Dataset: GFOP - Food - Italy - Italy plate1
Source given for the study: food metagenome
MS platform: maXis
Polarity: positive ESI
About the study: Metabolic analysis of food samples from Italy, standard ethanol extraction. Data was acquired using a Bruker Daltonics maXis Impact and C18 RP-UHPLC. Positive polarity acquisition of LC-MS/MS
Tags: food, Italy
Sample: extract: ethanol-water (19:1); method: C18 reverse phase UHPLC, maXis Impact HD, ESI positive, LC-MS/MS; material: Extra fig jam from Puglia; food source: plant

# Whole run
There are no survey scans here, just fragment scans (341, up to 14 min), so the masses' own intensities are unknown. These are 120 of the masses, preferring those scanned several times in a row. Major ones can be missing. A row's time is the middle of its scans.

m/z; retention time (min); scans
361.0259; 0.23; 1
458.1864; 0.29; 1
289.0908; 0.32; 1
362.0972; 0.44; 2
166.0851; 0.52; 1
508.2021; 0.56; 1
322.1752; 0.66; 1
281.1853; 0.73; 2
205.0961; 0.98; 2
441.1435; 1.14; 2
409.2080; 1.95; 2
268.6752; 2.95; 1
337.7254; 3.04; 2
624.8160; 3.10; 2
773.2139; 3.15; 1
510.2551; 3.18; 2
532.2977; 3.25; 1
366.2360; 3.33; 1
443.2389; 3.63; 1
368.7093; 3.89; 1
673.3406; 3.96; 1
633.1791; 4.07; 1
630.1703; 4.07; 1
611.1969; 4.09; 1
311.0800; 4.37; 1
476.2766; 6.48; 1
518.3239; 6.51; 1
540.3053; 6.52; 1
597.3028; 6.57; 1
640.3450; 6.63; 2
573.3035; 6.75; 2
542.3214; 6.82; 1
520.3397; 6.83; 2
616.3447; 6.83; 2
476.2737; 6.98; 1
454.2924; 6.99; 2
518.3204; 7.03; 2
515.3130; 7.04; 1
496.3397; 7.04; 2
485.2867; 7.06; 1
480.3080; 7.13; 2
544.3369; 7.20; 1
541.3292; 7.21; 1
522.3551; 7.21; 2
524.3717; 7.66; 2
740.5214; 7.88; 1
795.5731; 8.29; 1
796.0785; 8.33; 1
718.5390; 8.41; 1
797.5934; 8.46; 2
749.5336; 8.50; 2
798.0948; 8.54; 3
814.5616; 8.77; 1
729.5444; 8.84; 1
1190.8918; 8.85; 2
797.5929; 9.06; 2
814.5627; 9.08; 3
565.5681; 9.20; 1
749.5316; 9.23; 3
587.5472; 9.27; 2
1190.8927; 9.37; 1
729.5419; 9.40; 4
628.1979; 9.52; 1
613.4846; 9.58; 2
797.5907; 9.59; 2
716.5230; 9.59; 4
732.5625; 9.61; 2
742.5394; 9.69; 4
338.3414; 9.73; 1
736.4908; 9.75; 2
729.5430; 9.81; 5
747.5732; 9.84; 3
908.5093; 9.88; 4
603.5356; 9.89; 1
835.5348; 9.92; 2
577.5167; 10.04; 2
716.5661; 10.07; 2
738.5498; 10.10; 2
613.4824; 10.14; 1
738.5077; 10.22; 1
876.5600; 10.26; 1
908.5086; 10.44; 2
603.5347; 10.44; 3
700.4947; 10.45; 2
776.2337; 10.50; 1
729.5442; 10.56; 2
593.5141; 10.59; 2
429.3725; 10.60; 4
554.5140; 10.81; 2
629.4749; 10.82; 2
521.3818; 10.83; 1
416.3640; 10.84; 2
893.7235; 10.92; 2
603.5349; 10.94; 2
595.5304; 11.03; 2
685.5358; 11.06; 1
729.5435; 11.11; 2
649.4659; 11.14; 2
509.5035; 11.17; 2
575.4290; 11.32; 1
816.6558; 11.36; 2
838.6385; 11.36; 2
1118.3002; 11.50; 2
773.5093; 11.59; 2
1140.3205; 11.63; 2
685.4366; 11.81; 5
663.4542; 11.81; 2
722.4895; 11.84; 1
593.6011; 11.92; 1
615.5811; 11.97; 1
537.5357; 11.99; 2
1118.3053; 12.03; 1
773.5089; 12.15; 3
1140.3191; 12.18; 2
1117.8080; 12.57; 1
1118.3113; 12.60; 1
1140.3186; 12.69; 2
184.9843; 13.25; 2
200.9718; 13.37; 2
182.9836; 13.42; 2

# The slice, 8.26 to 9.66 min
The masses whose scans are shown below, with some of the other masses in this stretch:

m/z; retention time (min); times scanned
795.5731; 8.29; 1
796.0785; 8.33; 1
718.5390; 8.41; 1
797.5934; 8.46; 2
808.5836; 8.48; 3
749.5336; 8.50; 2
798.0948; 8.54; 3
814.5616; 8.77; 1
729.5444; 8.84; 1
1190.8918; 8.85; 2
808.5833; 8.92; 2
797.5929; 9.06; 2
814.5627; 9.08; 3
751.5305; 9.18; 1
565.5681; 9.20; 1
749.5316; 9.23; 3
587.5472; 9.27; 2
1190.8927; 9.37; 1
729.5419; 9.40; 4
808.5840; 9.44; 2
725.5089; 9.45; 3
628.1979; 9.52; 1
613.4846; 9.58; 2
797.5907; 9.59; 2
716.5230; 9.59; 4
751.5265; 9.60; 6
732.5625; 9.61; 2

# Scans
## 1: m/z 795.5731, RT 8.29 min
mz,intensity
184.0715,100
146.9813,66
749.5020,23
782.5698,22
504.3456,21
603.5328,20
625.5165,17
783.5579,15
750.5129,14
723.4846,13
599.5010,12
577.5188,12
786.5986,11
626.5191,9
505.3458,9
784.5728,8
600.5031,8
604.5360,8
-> Mass differences fit C2H7N to 750.5129. No formula scored well. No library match.

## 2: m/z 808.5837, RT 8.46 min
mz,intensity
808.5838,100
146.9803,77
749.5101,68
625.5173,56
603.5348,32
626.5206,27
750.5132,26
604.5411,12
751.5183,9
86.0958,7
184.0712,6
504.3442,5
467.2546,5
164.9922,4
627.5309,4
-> C44H84NNaO8P+; most likely C44H84NO8P as [M+Na]+. No structure assigned. (p = 0.71). Class: Glycerophospholipids.
Peak formulas, by exact mass:
86.0958 C5H12N+
146.9803 C2H5NaO4P+
164.9922 C2H7NaO5P+
625.5173 C41H69O4+

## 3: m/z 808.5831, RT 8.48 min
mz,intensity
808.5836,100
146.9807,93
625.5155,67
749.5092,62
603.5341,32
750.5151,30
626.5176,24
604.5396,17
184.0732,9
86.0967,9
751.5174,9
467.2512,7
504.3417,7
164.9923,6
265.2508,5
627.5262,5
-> C44H84NNaO8P+; most likely C44H84NO8P as [M+Na]+. No structure assigned. (p = 0.71). Class: Glycerophospholipids.
Peak formulas, by exact mass:
86.0967 C5H12N+
146.9807 C2H5NaO4P+
164.9923 C2H7NaO5P+
265.2508 C18H33O+
467.2512 C23H41NaO6P+
749.5092 C41H75NaO8P+
808.5836 C44H84NNaO8P+ precursor

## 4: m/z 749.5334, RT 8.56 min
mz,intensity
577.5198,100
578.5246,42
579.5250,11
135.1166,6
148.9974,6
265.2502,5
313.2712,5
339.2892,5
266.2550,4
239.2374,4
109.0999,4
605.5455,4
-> Tentative composition C40H78O10P+. A better scan would help confirm this.

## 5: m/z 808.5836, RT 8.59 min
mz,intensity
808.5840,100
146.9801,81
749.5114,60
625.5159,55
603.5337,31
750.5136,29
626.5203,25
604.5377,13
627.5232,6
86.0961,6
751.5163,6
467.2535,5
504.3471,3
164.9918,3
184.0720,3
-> C44H84NNaO8P+; most likely C44H84NO8P as [M+Na]+. No structure assigned. (p = 0.71). Class: Glycerophospholipids.
Peak formulas, by exact mass:
86.0961 C5H12N+
146.9801 C2H5NaO4P+
164.9918 C2H7NaO5P+
467.2535 C23H41NaO6P+
808.5840 C44H84NNaO8P+ precursor

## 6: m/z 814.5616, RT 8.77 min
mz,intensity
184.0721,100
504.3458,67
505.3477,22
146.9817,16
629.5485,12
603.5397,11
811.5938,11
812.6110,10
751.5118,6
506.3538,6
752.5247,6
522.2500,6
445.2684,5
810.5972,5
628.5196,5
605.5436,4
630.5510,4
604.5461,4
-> A weak lead: PS 38:3, C44H80NO10P, [M+H]+. (p = 0.53).
Peak formulas, by exact mass:
184.0721 C5H15NO4P+
604.5461 C35H74NO6+
605.5436 C39H73O4+
629.5485 C41H73O4+

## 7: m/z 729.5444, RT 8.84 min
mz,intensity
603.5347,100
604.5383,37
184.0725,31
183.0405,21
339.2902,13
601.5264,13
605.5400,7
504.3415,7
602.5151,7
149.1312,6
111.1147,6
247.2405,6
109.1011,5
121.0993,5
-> Small ions: 149.1312 C11H17+, 109.1011 C8H13+. No formula scored well. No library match.

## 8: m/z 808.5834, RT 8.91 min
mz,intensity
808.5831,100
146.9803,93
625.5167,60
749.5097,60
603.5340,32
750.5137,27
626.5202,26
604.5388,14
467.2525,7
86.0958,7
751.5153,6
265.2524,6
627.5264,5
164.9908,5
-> C44H84NNaO8P+; most likely C44H84NO8P as [M+Na]+. No structure assigned. (p = 0.71). Class: Glycerophospholipids.
Peak formulas, by exact mass:
86.0958 C5H12N+
146.9803 C2H5NaO4P+
164.9908 C2H7NaO5P+
265.2524 C18H33O+
467.2525 C23H41NaO6P+
749.5097 C41H75NaO8P+
808.5831 C44H84NNaO8P+ precursor

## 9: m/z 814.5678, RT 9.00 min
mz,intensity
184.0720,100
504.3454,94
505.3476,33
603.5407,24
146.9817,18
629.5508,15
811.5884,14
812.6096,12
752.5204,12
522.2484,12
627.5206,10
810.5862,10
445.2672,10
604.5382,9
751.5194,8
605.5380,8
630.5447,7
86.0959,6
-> Tentative composition C46H82NNaO7P+. Another ion of the same compound would help confirm this. (p = 0.70).
Peak formulas, by exact mass:
86.0959 C5H12N+
146.9817 C2H5NaO4P+
630.5447 C40H72NO4+

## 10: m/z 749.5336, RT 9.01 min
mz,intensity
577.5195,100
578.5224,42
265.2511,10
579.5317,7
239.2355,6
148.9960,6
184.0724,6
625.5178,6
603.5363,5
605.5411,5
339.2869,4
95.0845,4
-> The ion is C40H78O10P+.

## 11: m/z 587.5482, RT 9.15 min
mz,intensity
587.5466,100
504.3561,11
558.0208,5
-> The ion is C36H72N2NaO2+. Another ion of the same compound would help confirm this.

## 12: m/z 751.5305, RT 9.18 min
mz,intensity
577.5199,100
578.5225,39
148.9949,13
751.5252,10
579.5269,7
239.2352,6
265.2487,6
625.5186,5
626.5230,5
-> Tentative composition C41H77NaO8P+.

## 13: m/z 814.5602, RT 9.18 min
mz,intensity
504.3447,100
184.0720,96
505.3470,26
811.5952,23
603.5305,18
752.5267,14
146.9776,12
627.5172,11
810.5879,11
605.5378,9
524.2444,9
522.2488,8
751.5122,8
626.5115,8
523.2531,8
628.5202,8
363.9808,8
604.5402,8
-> A weak lead: PS 38:3, C44H80NO10P, [M+H]+. (p = 0.53).
Peak formulas, by exact mass:
184.0720 C5H15NO4P+
504.3447 C26H51NO6P+
603.5305 C39H71O4+
627.5172 C37H71O7+

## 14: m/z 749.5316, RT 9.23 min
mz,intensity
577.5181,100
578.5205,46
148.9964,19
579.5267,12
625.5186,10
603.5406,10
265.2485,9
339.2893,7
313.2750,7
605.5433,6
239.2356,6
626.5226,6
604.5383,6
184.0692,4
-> C40H78O10P+; most likely C40H77O10P as [M+H]+. No structure assigned. (p = 0.93).
Peak formulas, by exact mass:
239.2356 C16H31O+
339.2893 C21H39O3+
577.5181 C37H69O4+
603.5406 C36H76O4P+
605.5433 C39H73O4+

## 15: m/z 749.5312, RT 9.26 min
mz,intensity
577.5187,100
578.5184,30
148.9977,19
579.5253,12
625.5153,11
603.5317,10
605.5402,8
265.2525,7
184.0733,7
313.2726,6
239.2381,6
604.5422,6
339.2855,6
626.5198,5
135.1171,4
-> C40H78O10P+; most likely C40H77O10P as [M+H]+. No structure assigned. (p = 0.93). Class: Glycerophospholipids.
Peak formulas, by exact mass:
265.2525 C18H33O+
313.2726 C19H37O3+
339.2855 C21H39O3+
577.5187 C37H69O4+
603.5317 C39H71O4+
625.5153 C34H74O7P+

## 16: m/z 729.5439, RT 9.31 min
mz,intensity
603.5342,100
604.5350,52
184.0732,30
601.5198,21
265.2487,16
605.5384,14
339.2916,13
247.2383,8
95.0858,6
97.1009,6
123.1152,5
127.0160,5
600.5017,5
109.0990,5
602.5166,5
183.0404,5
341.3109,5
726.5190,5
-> C41H78O8P+; most likely C41H77O8P as [M+H]+. No structure assigned. (p = 0.91). Class: Glycerophospholipids.
Peak formulas, by exact mass:
95.0858 C7H11+
97.1009 C7H13+
123.1152 C9H15+
183.0404 C5H12O5P+
603.5342 C39H71O4+
604.5350 C39H72O4+•

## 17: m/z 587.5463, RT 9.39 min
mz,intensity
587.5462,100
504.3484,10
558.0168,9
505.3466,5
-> The ion is C36H72N2NaO2+. Another ion of the same compound would help confirm this.

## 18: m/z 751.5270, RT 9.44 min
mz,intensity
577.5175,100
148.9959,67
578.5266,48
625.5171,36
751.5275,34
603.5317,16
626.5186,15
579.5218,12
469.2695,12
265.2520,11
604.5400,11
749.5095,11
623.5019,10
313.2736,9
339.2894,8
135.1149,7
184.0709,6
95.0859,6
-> Tentative composition C41H77NaO8P+. (p = 0.59).
Peak formulas, by exact mass:
95.0859 C7H11+
135.1149 C10H15+
148.9959 C2H7NaO4P+
265.2520 C18H33O+
313.2736 C19H37O3+
339.2894 C21H39O3+
469.2695 C25H42O6P+
577.5175 C37H69O4+
751.5275 C41H77NaO8P+ precursor

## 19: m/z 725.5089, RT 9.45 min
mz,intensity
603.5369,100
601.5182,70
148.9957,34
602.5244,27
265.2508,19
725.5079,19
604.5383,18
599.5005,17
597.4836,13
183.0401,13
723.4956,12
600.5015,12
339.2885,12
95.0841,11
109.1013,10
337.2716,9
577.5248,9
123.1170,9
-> Tentative composition C41H74O8P+. Another ion of the same compound would help confirm this. (p = 0.75).
Peak formulas, by exact mass:
95.0841 C7H11+
109.1013 C8H13+
123.1170 C9H15+
183.0401 C5H12O5P+
265.2508 C18H33O+
337.2716 C21H37O3+
339.2885 C21H39O3+
599.5005 C39H67O4+
601.5182 C39H69O4+
725.5079 C41H74O8P+ precursor

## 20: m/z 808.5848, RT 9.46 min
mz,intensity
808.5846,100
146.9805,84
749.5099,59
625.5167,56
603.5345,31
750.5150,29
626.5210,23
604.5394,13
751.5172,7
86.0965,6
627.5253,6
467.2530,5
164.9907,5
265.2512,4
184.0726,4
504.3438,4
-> Mass differences fit C3H9N to 749.5099. Small ions: 86.0965 C5H12N+. No formula scored well. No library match.

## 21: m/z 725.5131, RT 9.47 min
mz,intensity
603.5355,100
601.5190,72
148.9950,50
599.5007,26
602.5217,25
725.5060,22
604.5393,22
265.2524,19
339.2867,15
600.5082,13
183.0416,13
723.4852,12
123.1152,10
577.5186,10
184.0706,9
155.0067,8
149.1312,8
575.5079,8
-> Tentative composition C41H74O8P+. Another ion of the same compound would help confirm this. (p = 0.83).
Peak formulas, by exact mass:
123.1152 C9H15+
149.1312 C11H17+
265.2524 C18H33O+
339.2867 C21H39O3+
577.5186 C37H69O4+
599.5007 C39H67O4+
600.5082 C39H68O4+•
601.5190 C39H69O4+
725.5060 C41H74O8P+ precursor

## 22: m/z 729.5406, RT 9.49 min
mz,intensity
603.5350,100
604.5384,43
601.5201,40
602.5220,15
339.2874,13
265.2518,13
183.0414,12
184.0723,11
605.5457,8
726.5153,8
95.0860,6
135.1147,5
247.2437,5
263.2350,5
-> C41H78O8P+; most likely C41H77O8P as [M+H]+. No structure assigned. (p = 0.92).
Peak formulas, by exact mass:
95.0860 C7H11+
183.0414 C5H12O5P+
263.2350 C18H31O+
265.2518 C18H33O+
339.2874 C21H39O3+
603.5350 C39H71O4+
605.5457 C39H73O4+

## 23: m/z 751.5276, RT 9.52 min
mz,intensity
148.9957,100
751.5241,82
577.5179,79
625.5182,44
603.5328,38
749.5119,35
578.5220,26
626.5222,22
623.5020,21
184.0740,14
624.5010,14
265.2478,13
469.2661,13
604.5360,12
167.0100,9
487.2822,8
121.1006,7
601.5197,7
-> C41H77NaO8P+; most likely C41H77O8P as [M+Na]+. No structure assigned. (p = 0.96). Class: Glycerophospholipids.
Peak formulas, by exact mass:
121.1006 C9H13+
148.9957 C2H7NaO4P+
265.2478 C16H34NaO+
487.2822 C25H44O7P+
577.5179 C37H69O4+
603.5328 C39H71O4+
751.5241 C41H77NaO8P+ precursor

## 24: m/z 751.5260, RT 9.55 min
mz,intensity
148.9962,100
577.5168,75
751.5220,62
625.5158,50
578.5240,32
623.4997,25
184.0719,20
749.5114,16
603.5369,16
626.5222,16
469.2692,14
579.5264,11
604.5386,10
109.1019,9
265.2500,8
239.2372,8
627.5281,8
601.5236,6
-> Tentative composition C41H77NaO8P+. (p = 0.59).
Peak formulas, by exact mass:
148.9962 C2H7NaO4P+
751.5220 C41H77NaO8P+ precursor

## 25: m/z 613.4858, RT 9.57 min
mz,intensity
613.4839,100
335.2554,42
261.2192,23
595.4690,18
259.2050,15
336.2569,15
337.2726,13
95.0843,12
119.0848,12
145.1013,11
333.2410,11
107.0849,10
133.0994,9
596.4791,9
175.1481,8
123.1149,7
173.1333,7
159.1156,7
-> Mass differences fit H2O to 595.4690. Small ions: 159.1156 C12H15+, 145.1013 C11H13+, 119.0848 C9H11+, 107.0849 C8H11+, 95.0843 C7H11+. No formula scored well. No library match.

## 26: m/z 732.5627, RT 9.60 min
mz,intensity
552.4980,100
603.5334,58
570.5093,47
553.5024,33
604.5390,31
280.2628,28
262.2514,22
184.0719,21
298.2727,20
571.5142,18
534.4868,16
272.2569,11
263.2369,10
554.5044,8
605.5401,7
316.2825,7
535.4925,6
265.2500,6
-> A weak lead: HexCer 34:1;O4, C40H77NO10, [M+H]+. (p = 0.51).
Peak formulas, by exact mass:
262.2514 C18H32N+
263.2369 C18H31O+
265.2500 C18H33O+
272.2569 C16H34NO2+
280.2628 C18H34NO+
298.2727 C18H36NO2+
316.2825 C18H38NO3+
534.4868 C34H64NO3+
552.4980 C34H66NO4+
570.5093 C34H68NO5+
603.5334 C39H71O4+
604.5390 C39H72O4+•

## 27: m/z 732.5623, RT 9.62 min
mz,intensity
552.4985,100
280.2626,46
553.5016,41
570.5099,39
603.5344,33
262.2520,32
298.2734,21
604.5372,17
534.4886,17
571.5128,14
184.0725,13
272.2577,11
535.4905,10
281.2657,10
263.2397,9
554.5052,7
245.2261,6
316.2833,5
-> C40H78NO10+; most likely C40H77NO10 as [M+H]+. No structure assigned. (p = 0.97). Class: Sphingolipids.
Peak formulas, by exact mass:
245.2261 C18H29+
262.2520 C18H32N+
272.2577 C16H34NO2+
280.2626 C18H34NO+
298.2734 C18H36NO2+
316.2833 C18H38NO3+
552.4985 C34H66NO4+
603.5344 C39H71O4+
604.5372 C39H72O4+•

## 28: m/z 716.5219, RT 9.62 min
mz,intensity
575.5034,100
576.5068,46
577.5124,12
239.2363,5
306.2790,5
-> PE 34:2, C39H74NO8P, [M+H]+; phosphatidylethanolamine by its class-specific fragments. Sum composition; the individual chains are not resolved.
Peak formulas, by exact mass:
239.2363 C16H31O+
306.2790 C20H36NO+
575.5034 C37H67O4+

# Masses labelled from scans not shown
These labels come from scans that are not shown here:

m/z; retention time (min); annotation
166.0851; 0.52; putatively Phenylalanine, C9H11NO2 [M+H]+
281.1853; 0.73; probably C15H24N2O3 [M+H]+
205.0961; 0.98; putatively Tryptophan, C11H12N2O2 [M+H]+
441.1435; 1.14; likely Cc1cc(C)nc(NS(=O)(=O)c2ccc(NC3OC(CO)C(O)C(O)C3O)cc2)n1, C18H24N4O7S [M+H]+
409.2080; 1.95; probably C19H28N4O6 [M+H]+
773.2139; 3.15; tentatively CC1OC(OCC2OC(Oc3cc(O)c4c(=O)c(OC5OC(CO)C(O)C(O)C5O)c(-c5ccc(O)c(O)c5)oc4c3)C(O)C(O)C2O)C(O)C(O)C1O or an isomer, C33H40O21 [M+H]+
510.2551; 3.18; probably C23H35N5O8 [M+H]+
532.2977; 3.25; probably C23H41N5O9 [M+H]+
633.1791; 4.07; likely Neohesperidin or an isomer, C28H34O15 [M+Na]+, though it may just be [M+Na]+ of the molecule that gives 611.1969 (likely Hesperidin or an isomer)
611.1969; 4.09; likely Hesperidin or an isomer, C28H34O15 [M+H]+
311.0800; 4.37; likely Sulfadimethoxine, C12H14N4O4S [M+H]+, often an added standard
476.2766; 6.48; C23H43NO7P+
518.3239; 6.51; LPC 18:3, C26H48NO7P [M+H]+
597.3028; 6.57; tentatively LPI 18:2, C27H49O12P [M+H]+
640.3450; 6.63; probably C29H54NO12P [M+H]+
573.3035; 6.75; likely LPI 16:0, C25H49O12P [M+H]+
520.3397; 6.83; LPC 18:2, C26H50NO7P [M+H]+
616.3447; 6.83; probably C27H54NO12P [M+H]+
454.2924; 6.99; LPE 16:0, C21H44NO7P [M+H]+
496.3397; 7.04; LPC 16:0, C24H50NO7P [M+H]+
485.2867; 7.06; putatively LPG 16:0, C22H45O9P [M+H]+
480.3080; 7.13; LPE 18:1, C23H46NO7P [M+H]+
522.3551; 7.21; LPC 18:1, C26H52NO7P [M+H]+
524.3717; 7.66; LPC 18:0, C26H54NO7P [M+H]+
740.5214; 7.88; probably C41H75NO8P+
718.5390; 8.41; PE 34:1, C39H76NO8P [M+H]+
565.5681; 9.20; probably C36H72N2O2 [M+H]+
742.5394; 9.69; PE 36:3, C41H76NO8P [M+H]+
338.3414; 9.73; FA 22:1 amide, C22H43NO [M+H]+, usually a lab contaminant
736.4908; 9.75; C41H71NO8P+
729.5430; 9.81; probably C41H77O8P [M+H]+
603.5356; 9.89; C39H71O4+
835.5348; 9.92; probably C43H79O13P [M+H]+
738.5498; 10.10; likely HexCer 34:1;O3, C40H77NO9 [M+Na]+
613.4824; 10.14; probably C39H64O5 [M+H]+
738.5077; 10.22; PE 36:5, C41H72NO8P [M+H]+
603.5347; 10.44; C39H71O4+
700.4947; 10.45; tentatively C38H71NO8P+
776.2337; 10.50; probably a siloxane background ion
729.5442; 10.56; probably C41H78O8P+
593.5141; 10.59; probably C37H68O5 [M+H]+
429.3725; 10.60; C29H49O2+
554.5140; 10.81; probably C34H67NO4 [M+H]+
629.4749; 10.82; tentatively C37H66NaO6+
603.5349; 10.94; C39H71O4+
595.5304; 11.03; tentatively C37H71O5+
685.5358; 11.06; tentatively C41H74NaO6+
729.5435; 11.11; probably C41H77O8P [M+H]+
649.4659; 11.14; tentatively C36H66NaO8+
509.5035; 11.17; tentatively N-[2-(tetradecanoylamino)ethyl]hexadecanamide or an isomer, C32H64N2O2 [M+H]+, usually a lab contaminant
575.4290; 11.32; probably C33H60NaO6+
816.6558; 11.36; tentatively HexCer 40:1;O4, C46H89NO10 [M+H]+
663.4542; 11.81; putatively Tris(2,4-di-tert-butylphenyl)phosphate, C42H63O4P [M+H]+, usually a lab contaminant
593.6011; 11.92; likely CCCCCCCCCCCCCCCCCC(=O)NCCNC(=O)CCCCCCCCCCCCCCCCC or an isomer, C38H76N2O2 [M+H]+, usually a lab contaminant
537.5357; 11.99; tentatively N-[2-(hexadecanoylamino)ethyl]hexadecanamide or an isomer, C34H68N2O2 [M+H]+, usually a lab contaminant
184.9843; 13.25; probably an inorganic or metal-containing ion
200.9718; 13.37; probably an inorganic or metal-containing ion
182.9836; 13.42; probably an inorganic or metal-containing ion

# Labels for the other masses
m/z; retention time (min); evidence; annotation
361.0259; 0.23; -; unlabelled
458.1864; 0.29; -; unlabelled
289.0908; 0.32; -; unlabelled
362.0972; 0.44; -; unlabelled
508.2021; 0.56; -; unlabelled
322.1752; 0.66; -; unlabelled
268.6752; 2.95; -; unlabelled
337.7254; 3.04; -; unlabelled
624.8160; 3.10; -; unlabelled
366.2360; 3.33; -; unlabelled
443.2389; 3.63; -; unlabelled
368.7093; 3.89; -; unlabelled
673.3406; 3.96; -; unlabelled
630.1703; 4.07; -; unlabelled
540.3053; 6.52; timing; probably [M+Na]+ of the molecule that gives 518.3239 (LPC 18:3)
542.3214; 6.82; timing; probably [M+Na]+ of the molecule that gives 520.3397 (LPC 18:2)
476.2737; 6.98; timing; probably [M+Na]+ of the molecule that gives 454.2924 (LPE 16:0)
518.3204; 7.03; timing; probably [M+Na]+ of the molecule that gives 496.3397 (LPC 16:0)
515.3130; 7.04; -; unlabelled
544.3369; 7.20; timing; probably [M+Na]+ of the molecule that gives 522.3551 (LPC 18:1)
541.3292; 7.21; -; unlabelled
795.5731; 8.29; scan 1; unlabelled
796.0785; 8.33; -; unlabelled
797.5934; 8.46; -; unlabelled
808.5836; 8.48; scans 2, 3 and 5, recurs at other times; probably C44H84NO8P [M+Na]+ (perhaps background, or a peak's tail)
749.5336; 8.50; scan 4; tentatively C40H78O10P+
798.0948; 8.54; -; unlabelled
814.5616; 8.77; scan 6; tentatively PS 38:3, C44H80NO10P [M+H]+
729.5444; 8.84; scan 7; unlabelled
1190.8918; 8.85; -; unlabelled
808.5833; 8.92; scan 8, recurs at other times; probably C44H84NO8P [M+Na]+ (perhaps background, or a peak's tail)
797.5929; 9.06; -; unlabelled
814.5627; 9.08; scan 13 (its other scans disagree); tentatively PS 38:3, C44H80NO10P [M+H]+
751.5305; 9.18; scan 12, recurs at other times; tentatively C41H77NaO8P+ (perhaps background, or a peak's tail)
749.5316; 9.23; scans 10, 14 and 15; probably C40H77O10P [M+H]+
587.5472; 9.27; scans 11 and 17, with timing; probably [M+Na]+ of the molecule that gives 565.5681 (C36H72N2O2)
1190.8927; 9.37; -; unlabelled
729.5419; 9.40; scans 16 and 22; probably C41H77O8P [M+H]+
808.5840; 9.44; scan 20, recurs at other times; unlabelled (perhaps background, or a peak's tail)
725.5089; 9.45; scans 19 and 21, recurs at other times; tentatively C41H74O8P+ (perhaps background, or a peak's tail)
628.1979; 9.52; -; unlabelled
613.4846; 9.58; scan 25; unlabelled
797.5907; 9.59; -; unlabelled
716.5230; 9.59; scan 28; PE 34:2, C39H74NO8P [M+H]+
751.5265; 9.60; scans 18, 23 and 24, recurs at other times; probably C41H77O8P [M+Na]+ (perhaps background, or a peak's tail)
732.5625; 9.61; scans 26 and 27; tentatively HexCer 34:1;O4, C40H77NO10 [M+H]+
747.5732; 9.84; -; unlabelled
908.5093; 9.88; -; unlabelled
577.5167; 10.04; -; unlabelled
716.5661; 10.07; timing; probably [M+H]+ of the molecule that gives 738.5498 (likely HexCer 34:1;O3)
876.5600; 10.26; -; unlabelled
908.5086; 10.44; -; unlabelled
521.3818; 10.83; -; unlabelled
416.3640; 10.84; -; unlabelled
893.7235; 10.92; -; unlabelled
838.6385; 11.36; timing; probably [M+Na]+ of the molecule that gives 816.6558 (tentatively HexCer 40:1;O4)
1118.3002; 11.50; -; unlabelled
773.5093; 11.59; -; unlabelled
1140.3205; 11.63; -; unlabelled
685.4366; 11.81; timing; probably [M+Na]+ of the molecule that gives 663.4542 (putatively Tris(2,4-di-tert-butylphenyl)phosphate), usually a lab contaminant
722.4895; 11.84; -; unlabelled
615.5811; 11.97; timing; probably [M+Na]+ of the molecule that gives 593.6011 (C38H76N2O2), usually a lab contaminant
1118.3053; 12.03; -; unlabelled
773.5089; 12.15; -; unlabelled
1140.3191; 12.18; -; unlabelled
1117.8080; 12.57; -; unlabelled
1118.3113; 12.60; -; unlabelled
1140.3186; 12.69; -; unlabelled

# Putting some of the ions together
- At 6.51 min, 2 masses probably come from one molecule, LPC 18:3 (C26H48NO7P): 518.3239 [M+H]+ and 540.3053 [M+Na]+.
- At 6.83 min, 2 masses probably come from one molecule, LPC 18:2 (C26H50NO7P): 520.3397 [M+H]+ and 542.3214 [M+Na]+.
- At 6.99 min, 2 masses probably come from one molecule, LPE 16:0 (C21H44NO7P): 454.2924 [M+H]+ and 476.2737 [M+Na]+.
- At 7.04 min, 2 masses probably come from one molecule, LPC 16:0 (C24H50NO7P): 496.3397 [M+H]+ and 518.3204 [M+Na]+.
- At 7.21 min, 2 masses probably come from one molecule, LPC 18:1 (C26H52NO7P): 522.3551 [M+H]+ and 544.3369 [M+Na]+.
- At 9.20 min, 2 masses probably come from one molecule, C36H72N2O2: 565.5681 [M+H]+ and 587.5472 [M+Na]+.
- At 10.10 min, 2 masses probably come from one molecule, likely HexCer 34:1;O3 (C40H77NO9): 738.5498 [M+Na]+ and 716.5661 [M+H]+.
- At 11.36 min, 2 masses probably come from one molecule, tentatively HexCer 40:1;O4 (C46H89NO10): 816.6558 [M+H]+ and 838.6385 [M+Na]+.
- At 11.81 min, 2 masses probably come from one molecule, putatively Tris(2,4-di-tert-butylphenyl)phosphate (C42H63O4P), usually a lab contaminant: 663.4542 [M+H]+ and 685.4366 [M+Na]+.
- At 11.92 min, 2 masses probably come from one molecule, likely CCCCCCCCCCCCCCCCCC(=O)NCCNC(=O)CCCCCCCCCCCCCCCCC or an isomer (C38H76N2O2), usually a lab contaminant: 593.6011 [M+H]+ and 615.5811 [M+Na]+.